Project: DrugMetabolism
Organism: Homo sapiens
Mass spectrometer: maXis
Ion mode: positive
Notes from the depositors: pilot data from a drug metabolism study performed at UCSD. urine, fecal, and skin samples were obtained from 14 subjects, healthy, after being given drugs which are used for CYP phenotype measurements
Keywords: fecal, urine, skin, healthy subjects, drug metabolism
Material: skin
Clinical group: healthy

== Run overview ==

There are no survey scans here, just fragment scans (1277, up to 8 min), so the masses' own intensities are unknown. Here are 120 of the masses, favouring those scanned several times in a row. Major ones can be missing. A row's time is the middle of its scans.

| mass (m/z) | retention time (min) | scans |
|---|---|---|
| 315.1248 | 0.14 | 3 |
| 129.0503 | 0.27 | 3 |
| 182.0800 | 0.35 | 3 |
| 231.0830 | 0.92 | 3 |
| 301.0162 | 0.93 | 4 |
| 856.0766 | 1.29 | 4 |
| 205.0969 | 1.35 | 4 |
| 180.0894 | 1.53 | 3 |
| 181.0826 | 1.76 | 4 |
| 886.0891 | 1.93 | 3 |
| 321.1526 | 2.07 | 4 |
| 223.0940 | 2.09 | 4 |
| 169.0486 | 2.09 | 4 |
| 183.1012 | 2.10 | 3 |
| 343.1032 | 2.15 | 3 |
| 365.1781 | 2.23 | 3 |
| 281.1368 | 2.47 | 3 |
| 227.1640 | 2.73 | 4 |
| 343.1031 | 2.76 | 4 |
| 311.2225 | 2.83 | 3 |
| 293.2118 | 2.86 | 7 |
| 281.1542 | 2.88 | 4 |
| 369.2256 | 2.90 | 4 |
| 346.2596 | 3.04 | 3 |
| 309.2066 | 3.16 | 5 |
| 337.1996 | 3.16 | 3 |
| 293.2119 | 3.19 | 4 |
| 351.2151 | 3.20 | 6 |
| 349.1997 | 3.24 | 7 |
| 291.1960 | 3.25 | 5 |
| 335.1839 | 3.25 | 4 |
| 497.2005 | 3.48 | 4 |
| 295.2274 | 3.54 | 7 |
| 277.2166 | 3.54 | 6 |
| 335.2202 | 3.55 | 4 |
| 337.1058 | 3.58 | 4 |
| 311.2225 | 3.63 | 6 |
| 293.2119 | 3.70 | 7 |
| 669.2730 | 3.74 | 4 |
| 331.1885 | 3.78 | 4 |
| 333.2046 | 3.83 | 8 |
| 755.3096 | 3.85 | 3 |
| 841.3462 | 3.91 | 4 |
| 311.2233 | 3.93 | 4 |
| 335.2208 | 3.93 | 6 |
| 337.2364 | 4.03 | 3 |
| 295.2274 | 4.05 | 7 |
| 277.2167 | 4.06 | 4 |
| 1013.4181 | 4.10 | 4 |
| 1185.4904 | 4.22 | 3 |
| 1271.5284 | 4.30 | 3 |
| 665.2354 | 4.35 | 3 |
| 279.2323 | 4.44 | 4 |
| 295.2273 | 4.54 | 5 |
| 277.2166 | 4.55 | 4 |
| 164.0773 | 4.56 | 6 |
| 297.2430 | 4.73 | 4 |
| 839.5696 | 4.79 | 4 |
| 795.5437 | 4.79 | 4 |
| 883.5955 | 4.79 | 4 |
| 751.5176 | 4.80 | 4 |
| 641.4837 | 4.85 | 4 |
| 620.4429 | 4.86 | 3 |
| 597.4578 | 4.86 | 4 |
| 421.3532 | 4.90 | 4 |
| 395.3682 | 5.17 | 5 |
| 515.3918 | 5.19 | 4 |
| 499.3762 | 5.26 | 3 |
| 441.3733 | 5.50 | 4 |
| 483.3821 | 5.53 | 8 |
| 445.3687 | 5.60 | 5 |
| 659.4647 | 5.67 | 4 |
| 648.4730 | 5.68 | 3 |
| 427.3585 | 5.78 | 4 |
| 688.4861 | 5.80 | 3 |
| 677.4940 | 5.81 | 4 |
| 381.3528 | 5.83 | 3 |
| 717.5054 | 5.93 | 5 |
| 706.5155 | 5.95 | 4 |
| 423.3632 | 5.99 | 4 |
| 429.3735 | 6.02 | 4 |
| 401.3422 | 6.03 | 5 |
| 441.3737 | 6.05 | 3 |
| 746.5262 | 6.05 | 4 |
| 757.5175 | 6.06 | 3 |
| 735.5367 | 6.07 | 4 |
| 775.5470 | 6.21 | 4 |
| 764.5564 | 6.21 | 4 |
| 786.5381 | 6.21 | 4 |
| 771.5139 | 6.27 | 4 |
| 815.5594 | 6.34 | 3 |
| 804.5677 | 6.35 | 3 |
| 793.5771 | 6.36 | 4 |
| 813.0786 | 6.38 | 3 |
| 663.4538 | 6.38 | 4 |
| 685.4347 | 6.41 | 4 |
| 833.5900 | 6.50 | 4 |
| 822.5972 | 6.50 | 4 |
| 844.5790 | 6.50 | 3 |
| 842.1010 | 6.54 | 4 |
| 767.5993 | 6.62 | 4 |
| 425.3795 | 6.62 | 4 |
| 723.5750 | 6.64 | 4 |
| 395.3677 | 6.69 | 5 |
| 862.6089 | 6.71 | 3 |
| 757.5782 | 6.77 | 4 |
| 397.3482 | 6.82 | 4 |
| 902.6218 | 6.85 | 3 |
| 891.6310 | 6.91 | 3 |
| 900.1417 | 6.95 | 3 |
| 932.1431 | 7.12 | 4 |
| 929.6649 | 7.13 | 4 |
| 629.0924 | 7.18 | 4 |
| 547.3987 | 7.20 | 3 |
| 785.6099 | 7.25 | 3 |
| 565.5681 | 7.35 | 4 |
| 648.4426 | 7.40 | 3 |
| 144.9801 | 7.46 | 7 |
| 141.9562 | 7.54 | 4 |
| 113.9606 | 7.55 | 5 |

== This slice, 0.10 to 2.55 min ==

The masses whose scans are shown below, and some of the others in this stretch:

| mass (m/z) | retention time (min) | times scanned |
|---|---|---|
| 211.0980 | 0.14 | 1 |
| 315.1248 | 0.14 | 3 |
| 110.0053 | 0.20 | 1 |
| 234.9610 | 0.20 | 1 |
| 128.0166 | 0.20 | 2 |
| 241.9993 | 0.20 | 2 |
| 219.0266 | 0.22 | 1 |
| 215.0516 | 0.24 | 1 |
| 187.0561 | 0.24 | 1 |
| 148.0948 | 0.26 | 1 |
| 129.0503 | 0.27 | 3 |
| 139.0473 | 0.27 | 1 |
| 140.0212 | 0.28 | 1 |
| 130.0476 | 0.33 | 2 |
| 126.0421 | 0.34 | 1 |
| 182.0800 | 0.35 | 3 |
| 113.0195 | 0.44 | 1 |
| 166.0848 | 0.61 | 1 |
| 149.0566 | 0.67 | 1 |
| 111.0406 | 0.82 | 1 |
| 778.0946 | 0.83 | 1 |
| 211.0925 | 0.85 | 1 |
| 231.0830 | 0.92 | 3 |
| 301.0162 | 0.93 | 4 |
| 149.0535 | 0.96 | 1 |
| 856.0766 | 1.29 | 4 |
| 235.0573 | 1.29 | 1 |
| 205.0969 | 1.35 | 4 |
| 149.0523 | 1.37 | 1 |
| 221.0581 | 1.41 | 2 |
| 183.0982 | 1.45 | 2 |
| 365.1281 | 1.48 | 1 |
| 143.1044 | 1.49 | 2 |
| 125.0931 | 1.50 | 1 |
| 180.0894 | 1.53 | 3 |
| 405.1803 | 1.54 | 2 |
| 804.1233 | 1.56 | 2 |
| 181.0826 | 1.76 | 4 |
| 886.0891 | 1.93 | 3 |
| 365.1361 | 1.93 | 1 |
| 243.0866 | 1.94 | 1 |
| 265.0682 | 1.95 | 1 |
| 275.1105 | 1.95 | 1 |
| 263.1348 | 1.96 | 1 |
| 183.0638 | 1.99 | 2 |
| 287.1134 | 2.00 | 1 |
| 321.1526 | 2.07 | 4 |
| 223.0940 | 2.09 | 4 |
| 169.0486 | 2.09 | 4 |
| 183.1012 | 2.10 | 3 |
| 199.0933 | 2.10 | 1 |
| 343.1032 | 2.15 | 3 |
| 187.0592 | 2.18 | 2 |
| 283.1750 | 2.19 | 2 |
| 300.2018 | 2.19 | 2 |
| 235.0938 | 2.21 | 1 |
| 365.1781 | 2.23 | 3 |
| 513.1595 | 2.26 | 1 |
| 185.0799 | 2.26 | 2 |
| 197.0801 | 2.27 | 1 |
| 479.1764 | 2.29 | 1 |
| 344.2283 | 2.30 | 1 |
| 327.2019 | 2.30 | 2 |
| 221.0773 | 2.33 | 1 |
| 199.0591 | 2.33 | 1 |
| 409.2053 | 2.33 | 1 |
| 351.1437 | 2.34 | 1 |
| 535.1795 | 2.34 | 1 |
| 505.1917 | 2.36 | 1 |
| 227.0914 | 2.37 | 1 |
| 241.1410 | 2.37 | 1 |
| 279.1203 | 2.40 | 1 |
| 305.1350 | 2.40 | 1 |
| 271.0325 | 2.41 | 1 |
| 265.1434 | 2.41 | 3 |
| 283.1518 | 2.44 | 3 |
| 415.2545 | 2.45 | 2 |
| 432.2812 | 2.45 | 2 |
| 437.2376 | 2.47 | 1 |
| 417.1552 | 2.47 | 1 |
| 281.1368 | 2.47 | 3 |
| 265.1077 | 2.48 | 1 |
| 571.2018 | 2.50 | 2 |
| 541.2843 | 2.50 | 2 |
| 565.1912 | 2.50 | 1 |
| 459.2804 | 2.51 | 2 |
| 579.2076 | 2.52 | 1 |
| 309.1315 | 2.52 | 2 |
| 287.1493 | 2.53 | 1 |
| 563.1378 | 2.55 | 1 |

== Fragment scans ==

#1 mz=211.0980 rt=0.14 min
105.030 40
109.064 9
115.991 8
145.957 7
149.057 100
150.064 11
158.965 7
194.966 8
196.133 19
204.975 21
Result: Ion formula C11H15O4+; adduct and structure open. A better scan would help confirm this. Much of the strong signal is not assigned to this ion.

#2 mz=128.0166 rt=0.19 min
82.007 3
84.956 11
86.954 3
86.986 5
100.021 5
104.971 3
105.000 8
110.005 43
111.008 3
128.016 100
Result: [M+H]+ of C5H5NOS; best candidate, uncertain: Pyrithione, On1ccccc1=S. Likely class: Pyridines and derivatives.
Fragment ions: 100.021 = C4H6NS+ loss of CO; 110.005 = C5H4NS+ loss of H2O; 128.016 = C5H6NOS+ (precursor)
Ranked candidates for C5H5NOS [M+H]+: 65% Pyrithione, On1ccccc1=S; 35% not listed

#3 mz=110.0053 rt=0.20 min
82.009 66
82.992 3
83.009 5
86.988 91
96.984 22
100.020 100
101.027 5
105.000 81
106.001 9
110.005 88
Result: Elutes with scan 2, and the two masses fit one molecule, C5H5NOS, as [M+H]+ there and [M+H-H2O]+ here. That would make the ion C5H4NS+.

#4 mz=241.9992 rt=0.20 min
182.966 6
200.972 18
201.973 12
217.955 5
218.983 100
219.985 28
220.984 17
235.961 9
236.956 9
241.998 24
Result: Likely inorganic or metal-containing ion.

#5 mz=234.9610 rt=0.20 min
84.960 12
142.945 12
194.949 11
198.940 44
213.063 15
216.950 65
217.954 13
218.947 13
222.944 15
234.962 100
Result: Tentative formulas, best first: C4H5NaO8P+, score 0.21. Neutral losses: H2O to 216.950, 2 H2O to 198.940.

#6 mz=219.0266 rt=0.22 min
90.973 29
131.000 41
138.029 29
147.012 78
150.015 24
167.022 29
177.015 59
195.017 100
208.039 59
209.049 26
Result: Neutral losses: C2H2O to 177.015.

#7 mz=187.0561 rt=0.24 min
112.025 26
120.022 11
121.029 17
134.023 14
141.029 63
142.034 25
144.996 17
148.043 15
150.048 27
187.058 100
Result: Neutral losses: C2H5NO2 to 112.025.

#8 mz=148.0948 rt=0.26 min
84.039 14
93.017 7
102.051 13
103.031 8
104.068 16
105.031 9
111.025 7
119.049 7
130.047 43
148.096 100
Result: Unknown.

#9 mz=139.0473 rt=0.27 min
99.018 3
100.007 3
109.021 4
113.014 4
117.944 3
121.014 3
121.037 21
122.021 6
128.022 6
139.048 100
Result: Ion formula C4H8N2NaO2+; adduct and structure open. A better scan would help confirm this.
Fragment ions: 121.037 = C4H6N2NaO+ loss of H2O; 122.021 = C4H5NNaO2+ loss of NH3; 139.048 = C4H8N2NaO2+ (precursor)

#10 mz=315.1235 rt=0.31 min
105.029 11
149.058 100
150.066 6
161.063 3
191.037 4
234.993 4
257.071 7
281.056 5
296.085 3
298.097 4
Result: [M+H]+ of C18H18O5; a weak lead is Diethylene glycol dibenzoate, O=C(OCCOCCOC(=O)c1ccccc1)c1ccccc1 or something close to it.
Fragment ions: 149.058 = C9H9O2+ loss of C9H10O3
Ranked candidates for C18H18O5 [M+H]+: 43% Diethylene glycol dibenzoate, O=C(OCCOCCOC(=O)c1ccccc1)c1ccccc1; 57% not listed

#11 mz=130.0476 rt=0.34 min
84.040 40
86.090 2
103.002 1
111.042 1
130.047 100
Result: Ion formula C3H9NNaO3+; adduct and structure open. A better scan would help confirm this.
Fragment ions: 84.040 = C2H7NNaO+ loss of CH2O2; 130.047 = C3H9NNaO3+ (precursor)

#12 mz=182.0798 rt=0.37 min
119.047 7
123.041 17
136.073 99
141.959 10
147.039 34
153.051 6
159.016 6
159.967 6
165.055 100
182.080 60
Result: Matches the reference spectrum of Tyrosine. Formula C9H11NO3, ion [M+H]+, structure NC(Cc1ccc(O)cc1)C(=O)O. Class: Organic acids and derivatives > Carboxylic acids and derivatives.
Fragment ions: 119.047 = C8H7O+ loss of CH5NO2; 165.055 = C9H9O3+ loss of NH3; 182.080 = C9H12NO3+ (precursor)

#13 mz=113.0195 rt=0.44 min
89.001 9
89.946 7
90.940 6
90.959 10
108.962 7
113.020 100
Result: Likely inorganic or metal-containing ion. A better scan would help confirm this.

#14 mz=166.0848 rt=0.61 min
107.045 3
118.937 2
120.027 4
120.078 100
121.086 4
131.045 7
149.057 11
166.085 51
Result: Ion formula probably C9H12NO2+. A better scan would help confirm this.

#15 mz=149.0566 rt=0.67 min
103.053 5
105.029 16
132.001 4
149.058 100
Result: Ion formula probably C7H10NaO2+.
Fragment ions: 105.029 = C5H6NaO+ loss of C2H4O; 149.058 = C7H10NaO2+ (precursor)

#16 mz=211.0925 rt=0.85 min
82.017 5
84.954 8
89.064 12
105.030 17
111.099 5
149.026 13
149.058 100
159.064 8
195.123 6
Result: Ion formula probably C9H16NaO4+.
Fragment ions: 105.030 = C5H6NaO+ loss of C4H10O3

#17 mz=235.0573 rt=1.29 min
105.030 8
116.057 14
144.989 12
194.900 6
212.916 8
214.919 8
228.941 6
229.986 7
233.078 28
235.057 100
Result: Ion formula C10H12NaO5+; adduct and structure open. Another ion of the same compound would help confirm this.

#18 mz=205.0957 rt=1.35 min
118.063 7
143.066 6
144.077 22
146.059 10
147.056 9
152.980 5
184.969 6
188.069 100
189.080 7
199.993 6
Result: [M+H]+ of C11H12N2O2, probably Tryptophan, NC(Cc1c[nH]c2ccccc12)C(=O)O. Likely class: Indoles and derivatives.
Fragment ions: 118.063 = C8H8N+ loss of C3H5NO2; 146.059 = C9H8NO+ loss of C2H5NO; 147.056 = C8H7N2O+ loss of C3H6O; 188.069 = C11H10NO2+ loss of NH3
Ranked candidates for C11H12N2O2 [M+H]+: 89% Tryptophan, NC(Cc1c[nH]c2ccccc12)C(=O)O; 11% not listed

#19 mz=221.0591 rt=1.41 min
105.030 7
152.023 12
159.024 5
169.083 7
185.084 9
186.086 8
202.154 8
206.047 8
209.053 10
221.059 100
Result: Ion formula C10H10ClN4+; adduct and structure open. A better scan would help confirm this.

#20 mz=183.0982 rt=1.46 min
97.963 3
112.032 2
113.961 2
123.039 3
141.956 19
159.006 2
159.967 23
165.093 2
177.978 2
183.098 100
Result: Likely inorganic or metal-containing ion. A better scan would help confirm this.

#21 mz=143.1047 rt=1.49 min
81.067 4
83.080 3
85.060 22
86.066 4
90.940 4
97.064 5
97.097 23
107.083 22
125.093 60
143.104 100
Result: Ion formula probably C6H16NaO2+. Another ion of the same compound would help confirm this.
Fragment ions: 125.093 = C6H14NaO+ loss of H2O; 143.104 = C6H16NaO2+ (precursor)

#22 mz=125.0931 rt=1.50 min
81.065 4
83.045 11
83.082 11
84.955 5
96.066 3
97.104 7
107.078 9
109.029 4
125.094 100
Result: Ion formula probably C6H14NaO+. A better scan would help confirm this.

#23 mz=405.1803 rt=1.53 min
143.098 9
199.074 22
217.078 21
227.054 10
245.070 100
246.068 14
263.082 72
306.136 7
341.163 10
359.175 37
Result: Ion formula probably C24H25N2O4+. A better scan would help confirm this.
Fragment ions: 199.074 = C13H11O2+; 245.070 = C16H9N2O+ loss of C8H16O3; 341.163 = C23H21N2O+ loss of CH2O2 + H2O; 359.175 = C23H23N2O2+ loss of CH2O2

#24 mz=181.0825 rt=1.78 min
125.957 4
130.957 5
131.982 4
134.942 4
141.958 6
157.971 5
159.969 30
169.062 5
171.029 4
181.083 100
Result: Likely inorganic or metal-containing ion. A better scan would help confirm this.

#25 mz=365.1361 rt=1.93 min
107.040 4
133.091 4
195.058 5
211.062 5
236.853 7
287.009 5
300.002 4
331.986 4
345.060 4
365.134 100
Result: Ion formula C20H22NaO5+; adduct and structure open. Another ion of the same compound would help confirm this.

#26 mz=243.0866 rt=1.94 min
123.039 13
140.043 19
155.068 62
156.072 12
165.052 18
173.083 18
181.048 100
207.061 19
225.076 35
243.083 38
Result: Ion C11H15O6+, likely [M+H]+ of C11H14O6; structure open.
Fragment ions: 155.068 = C8H11O3+ loss of C3H4O3; 181.048 = C9H9O4+ loss of C2H6O2; 225.076 = C11H13O5+ loss of H2O; 243.083 = C11H15O6+ (precursor)
Ranked candidates for C11H14O6 [M+H]+: 18% 2,3-dihydroxy-1-(4-hydroxy-3,5-dimethoxyphenyl)propan-1-one, COc1cc(C(=O)C(O)CO)cc(OC)c1O; 13% COc1cc(C(=O)C(O)CO)cc(CO)c1O; 6% syringylglycerol, COc1cc(C(=O)OCCO)cc(OC)c1O; 63% not listed

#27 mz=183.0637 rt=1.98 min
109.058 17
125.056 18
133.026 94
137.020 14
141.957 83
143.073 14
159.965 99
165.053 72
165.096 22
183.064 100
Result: Ion formula probably C9H11O4+. A better scan would help confirm this.

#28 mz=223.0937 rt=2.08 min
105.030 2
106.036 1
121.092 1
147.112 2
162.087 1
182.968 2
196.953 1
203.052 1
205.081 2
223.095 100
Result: Ion formula C10H16NaO4+; adduct and structure open. A better scan would help confirm this.

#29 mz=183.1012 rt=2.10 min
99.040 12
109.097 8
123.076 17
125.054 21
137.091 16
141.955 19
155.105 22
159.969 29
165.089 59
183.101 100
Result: Ion formula C10H15O3+; adduct and structure open.

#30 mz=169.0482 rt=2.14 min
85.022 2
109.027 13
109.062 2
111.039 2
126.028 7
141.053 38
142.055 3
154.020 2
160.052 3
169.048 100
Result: [M+H]+ of C8H8O4; best candidate, uncertain: 2,6-Dimethoxyquinone, COC1=CC(=O)C=C(OC)C1=O. Likely class: Organooxygen compounds. A better scan would help confirm this.
Fragment ions: 109.027 = C6H5O2+ loss of C2H4O2; 141.053 = C7H9O3+ loss of CO; 169.048 = C8H9O4+ (precursor)
Ranked candidates for C8H8O4 [M+H]+: 68% 2,6-Dimethoxyquinone, COC1=CC(=O)C=C(OC)C1=O; 7% 2,5-Dimethoxy-1,4-benzoquinone, COC1=CC(=O)C(OC)=CC1=O; 3% 3,5-dimethoxycyclohexa-3,5-diene-1,2-dione, COC1=CC(=O)C(=O)C(OC)=C1; 3% 4,5-dimethoxycyclohexa-3,5-diene-1,2-dione, COC1=CC(=O)C(=O)C=C1OC; 19% not listed

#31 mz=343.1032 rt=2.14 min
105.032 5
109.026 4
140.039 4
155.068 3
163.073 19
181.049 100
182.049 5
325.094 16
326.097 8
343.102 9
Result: Ion formula C15H19O9+; adduct and structure open.
Fragment ions: 105.032 = C7H5O+; 163.073 = C10H11O2+ loss of C5H8O7; 181.049 = C9H9O4+ loss of C6H10O5; 343.102 = C15H19O9+ (precursor)

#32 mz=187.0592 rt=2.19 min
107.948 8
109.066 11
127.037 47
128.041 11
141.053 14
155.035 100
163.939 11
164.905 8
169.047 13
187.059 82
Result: Ion C8H11O5+, likely [M+H]+ of C8H10O5; structure open.
Fragment ions: 109.066 = C7H9O+ loss of CH2O4; 141.053 = C7H9O3+ loss of CH2O2; 155.035 = C7H7O4+ loss of CH4O; 169.047 = C8H9O4+ loss of H2O; 187.059 = C8H11O5+ (precursor)
Ranked candidates for C8H10O5 [M+H]+: 17% COC1OCC(O)C2OC(=O)C=C12; 5% COC(=O)C1C(=O)OC2OCCC21; 78% not listed

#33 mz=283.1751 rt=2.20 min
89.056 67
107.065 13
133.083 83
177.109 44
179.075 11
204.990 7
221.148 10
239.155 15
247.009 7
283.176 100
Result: Ion formula probably C12H27O7+. Much of the strong signal is not assigned to this ion.

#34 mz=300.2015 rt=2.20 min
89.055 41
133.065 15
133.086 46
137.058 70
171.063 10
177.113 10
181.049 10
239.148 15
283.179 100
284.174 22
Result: Ion formula probably C12H30NO7+. Another ion of the same compound would help confirm this.

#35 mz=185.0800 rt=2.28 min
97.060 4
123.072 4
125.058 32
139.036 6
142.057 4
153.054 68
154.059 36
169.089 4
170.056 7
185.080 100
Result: Ion formula C9H13O4+; adduct and structure open. Likely class: Phenols. Possibly formed in the source.
Fragment ions: 125.058 = C7H9O2+ loss of C2H4O2; 153.054 = C8H9O3+ loss of CH4O; 185.080 = C9H13O4+ (precursor)

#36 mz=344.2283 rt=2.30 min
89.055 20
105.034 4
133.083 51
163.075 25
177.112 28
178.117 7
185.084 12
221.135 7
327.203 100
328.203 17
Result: [M+NH4]+ of C14H30O8: heptaethylene glycol, OCCOCCOCCOCCOCCOCCOCCO. Likely class: Organooxygen compounds.
Fragment ions: 105.034 = C7H5O+; 163.075 = C10H11O2+; 177.112 = C8H17O4+; 327.203 = C14H31O8+ loss of NH3
Ranked candidates for C14H30O8 [M+NH4]+: 90% heptaethylene glycol, OCCOCCOCCOCCOCCOCCOCCO; 10% not listed

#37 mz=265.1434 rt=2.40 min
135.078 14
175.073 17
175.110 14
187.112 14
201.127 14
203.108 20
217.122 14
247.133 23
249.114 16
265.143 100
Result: Ion formula C15H21O4+; adduct and structure open.
Fragment ions: 135.078 = C9H11O+ loss of C6H10O3; 175.073 = C11H11O2+ loss of C4H10O2; 175.110 = C12H15O+ loss of C3H6O3; 187.112 = C13H15O+ loss of C2H6O3; 201.127 = C14H17O+ loss of CH2O2 + H2O; 217.122 = C14H17O2+ loss of CH4O2; 247.133 = C15H19O3+ loss of H2O; 265.143 = C15H21O4+ (precursor)

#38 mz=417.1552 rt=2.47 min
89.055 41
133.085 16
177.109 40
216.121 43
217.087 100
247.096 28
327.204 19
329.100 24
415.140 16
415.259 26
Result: Ion formula probably C22H25O8+. Another ion of the same compound would help confirm this.

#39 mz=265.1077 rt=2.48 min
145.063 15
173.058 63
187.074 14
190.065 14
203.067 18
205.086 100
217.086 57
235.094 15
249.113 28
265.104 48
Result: Ion formula C14H17O5+; adduct and structure open.
Fragment ions: 145.063 = C10H9O+ loss of C4H8O4; 173.058 = C11H9O2+ loss of C3H8O3; 187.074 = C12H11O2+ loss of C2H6O3; 205.086 = C12H13O3+ loss of C2H4O2; 217.086 = C13H13O3+ loss of CH4O2; 235.094 = C13H15O4+ loss of CH2O; 265.104 = C14H17O5+ (precursor)
Ranked candidates for C14H16O5 [M+H]+: 13% COC(=O)C=CC=Cc1cc(OC)c(O)c(OC)c1; 87% not listed

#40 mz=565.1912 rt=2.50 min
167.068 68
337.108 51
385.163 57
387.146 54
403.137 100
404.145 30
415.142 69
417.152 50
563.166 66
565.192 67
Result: Neutral losses: C6H10O5 to 403.137.

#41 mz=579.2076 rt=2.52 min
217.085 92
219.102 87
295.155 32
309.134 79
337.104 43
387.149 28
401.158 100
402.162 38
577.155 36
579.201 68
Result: Ion formula probably C28H35O13+.
Fragment ions: 217.085 = C13H13O3+; 219.102 = C13H15O3+; 295.155 = C16H23O5+; 309.134 = C16H21O6+; 337.104 = C20H17O5+; 387.149 = C14H27O12+ loss of C14H8O; 401.158 = C22H25O7+ loss of C6H10O6; 579.201 = C28H35O13+ (precursor)

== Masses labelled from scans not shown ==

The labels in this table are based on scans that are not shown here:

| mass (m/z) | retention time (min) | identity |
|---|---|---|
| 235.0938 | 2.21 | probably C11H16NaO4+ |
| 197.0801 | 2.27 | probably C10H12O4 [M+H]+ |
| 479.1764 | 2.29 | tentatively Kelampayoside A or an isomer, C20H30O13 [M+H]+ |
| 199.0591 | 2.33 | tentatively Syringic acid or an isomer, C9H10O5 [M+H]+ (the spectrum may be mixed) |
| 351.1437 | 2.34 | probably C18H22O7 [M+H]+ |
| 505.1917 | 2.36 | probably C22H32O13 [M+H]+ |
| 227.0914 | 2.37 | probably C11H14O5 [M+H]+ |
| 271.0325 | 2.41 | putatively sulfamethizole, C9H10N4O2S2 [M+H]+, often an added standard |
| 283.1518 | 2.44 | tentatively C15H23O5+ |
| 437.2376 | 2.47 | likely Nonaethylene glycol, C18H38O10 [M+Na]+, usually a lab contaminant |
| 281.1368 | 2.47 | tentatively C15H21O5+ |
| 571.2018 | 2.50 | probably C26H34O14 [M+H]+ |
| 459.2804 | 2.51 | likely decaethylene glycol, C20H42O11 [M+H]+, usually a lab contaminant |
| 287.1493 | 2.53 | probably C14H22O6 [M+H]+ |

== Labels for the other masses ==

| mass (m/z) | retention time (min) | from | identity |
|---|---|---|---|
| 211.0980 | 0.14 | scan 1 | probably C11H15O4+ (the spectrum may be mixed) |
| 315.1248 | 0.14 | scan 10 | tentatively Diethylene glycol dibenzoate or an isomer, C18H18O5 [M+H]+, usually a lab contaminant |
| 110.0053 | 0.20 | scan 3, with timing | probably [M+H-H2O]+ of the molecule that gives 128.0166 (tentatively Pyrithione) |
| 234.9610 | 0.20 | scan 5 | unlabelled |
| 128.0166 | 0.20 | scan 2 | tentatively Pyrithione, C5H5NOS [M+H]+ |
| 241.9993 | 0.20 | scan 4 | probably an inorganic or metal-containing ion |
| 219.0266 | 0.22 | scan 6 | unlabelled |
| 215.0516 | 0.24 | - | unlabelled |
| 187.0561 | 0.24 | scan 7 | unlabelled |
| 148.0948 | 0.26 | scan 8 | unlabelled |
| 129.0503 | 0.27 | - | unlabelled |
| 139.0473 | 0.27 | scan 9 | probably C4H8N2NaO2+ |
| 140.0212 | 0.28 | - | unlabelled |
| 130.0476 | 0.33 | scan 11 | probably C3H9NNaO3+ |
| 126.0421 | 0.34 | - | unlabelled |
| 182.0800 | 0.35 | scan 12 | putatively Tyrosine, C9H11NO3 [M+H]+ |
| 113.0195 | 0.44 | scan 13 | probably an inorganic or metal-containing ion |
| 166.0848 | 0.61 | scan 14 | tentatively C9H12NO2+ |
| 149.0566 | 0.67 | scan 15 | tentatively C7H10NaO2+ |
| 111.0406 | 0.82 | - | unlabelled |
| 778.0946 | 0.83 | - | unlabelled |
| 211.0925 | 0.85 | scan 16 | tentatively C9H16NaO4+ |
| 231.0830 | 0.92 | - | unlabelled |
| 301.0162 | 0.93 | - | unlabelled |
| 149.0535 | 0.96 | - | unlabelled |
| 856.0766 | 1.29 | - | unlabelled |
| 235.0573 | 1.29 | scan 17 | probably C10H12NaO5+ |
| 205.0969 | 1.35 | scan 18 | likely Tryptophan, C11H12N2O2 [M+H]+ |
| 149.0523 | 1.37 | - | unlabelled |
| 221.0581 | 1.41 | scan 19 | probably C10H10ClN4+ |
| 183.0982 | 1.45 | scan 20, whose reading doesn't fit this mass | unlabelled |
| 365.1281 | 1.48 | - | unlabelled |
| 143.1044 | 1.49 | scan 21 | tentatively C6H16NaO2+ |
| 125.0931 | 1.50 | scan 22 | tentatively C6H14NaO+ |
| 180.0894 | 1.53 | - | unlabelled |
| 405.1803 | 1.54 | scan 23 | tentatively C24H25N2O4+ |
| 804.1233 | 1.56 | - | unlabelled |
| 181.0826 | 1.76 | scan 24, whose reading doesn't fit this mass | unlabelled |
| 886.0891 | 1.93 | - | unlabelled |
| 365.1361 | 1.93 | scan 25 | probably C20H22NaO5+ |
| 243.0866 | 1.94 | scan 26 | probably C11H14O6 [M+H]+ |
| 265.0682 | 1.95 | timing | probably [M+Na]+ of the molecule that gives 243.0866 (C11H14O6) |
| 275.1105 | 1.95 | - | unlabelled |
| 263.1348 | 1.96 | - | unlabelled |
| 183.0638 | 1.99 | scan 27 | tentatively C9H11O4+ |
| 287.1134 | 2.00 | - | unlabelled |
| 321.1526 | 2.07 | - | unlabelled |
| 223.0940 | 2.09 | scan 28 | probably C10H16NaO4+ |
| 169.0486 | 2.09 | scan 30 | tentatively 2,6-Dimethoxyquinone, C8H8O4 [M+H]+ |
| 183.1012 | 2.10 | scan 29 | probably C10H15O3+ |
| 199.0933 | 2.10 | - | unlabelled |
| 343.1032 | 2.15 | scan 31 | C15H19O9+ |
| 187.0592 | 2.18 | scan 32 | probably C8H10O5 [M+H]+ |
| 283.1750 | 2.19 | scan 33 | tentatively C12H27O7+ (the spectrum may be mixed), in a PEG-type series, so probably a contaminant |
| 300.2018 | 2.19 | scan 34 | tentatively C12H30NO7+ |
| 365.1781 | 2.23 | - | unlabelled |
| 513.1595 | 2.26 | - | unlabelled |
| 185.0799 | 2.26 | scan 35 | C9H13O4+ |
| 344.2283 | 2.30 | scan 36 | heptaethylene glycol, C14H30O8 [M+NH4]+, usually a lab contaminant |
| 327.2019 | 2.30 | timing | probably [M+H]+ of the molecule that gives 344.2283 (heptaethylene glycol), usually a lab contaminant |
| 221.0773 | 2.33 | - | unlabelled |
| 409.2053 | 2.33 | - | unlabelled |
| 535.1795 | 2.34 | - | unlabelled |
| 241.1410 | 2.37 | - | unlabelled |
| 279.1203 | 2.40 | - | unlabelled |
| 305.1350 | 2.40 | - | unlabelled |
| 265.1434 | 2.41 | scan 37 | C15H21O4+ |
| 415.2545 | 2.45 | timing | probably [M+H]+ of the molecule that gives 437.2376 (likely Nonaethylene glycol), usually a lab contaminant |
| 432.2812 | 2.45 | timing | probably [M+NH4]+ of the molecule that gives 437.2376 (likely Nonaethylene glycol), usually a lab contaminant |
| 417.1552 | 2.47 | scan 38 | tentatively C22H25O8+ |
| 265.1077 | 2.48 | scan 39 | C14H17O5+ |
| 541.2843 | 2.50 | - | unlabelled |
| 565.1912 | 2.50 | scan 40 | unlabelled |
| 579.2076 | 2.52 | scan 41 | tentatively C28H35O13+ |
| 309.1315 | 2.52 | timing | probably [M+Na]+ of the molecule that gives 287.1493 (C14H22O6) |
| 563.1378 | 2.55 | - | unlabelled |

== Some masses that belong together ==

- At 0.20 min, 2 masses probably come from one molecule, tentatively Pyrithione (C5H5NOS): 128.0166 [M+H]+ and 110.0053 [M+H-H2O]+.
- At 1.94 min, 2 masses probably come from one molecule, C11H14O6: 243.0866 [M+H]+ and 265.0682 [M+Na]+.
- At 2.30 min, 2 masses probably come from one molecule, heptaethylene glycol (C14H30O8), usually a lab contaminant: 344.2283 [M+NH4]+ and 327.2019 [M+H]+.
- At 2.47 min, 3 masses probably come from one molecule, likely Nonaethylene glycol (C18H38O10), usually a lab contaminant: 437.2376 [M+Na]+, 415.2545 [M+H]+ and 432.2812 [M+NH4]+.
- At 2.53 min, 2 masses probably come from one molecule, C14H22O6: 287.1493 [M+H]+ and 309.1315 [M+Na]+.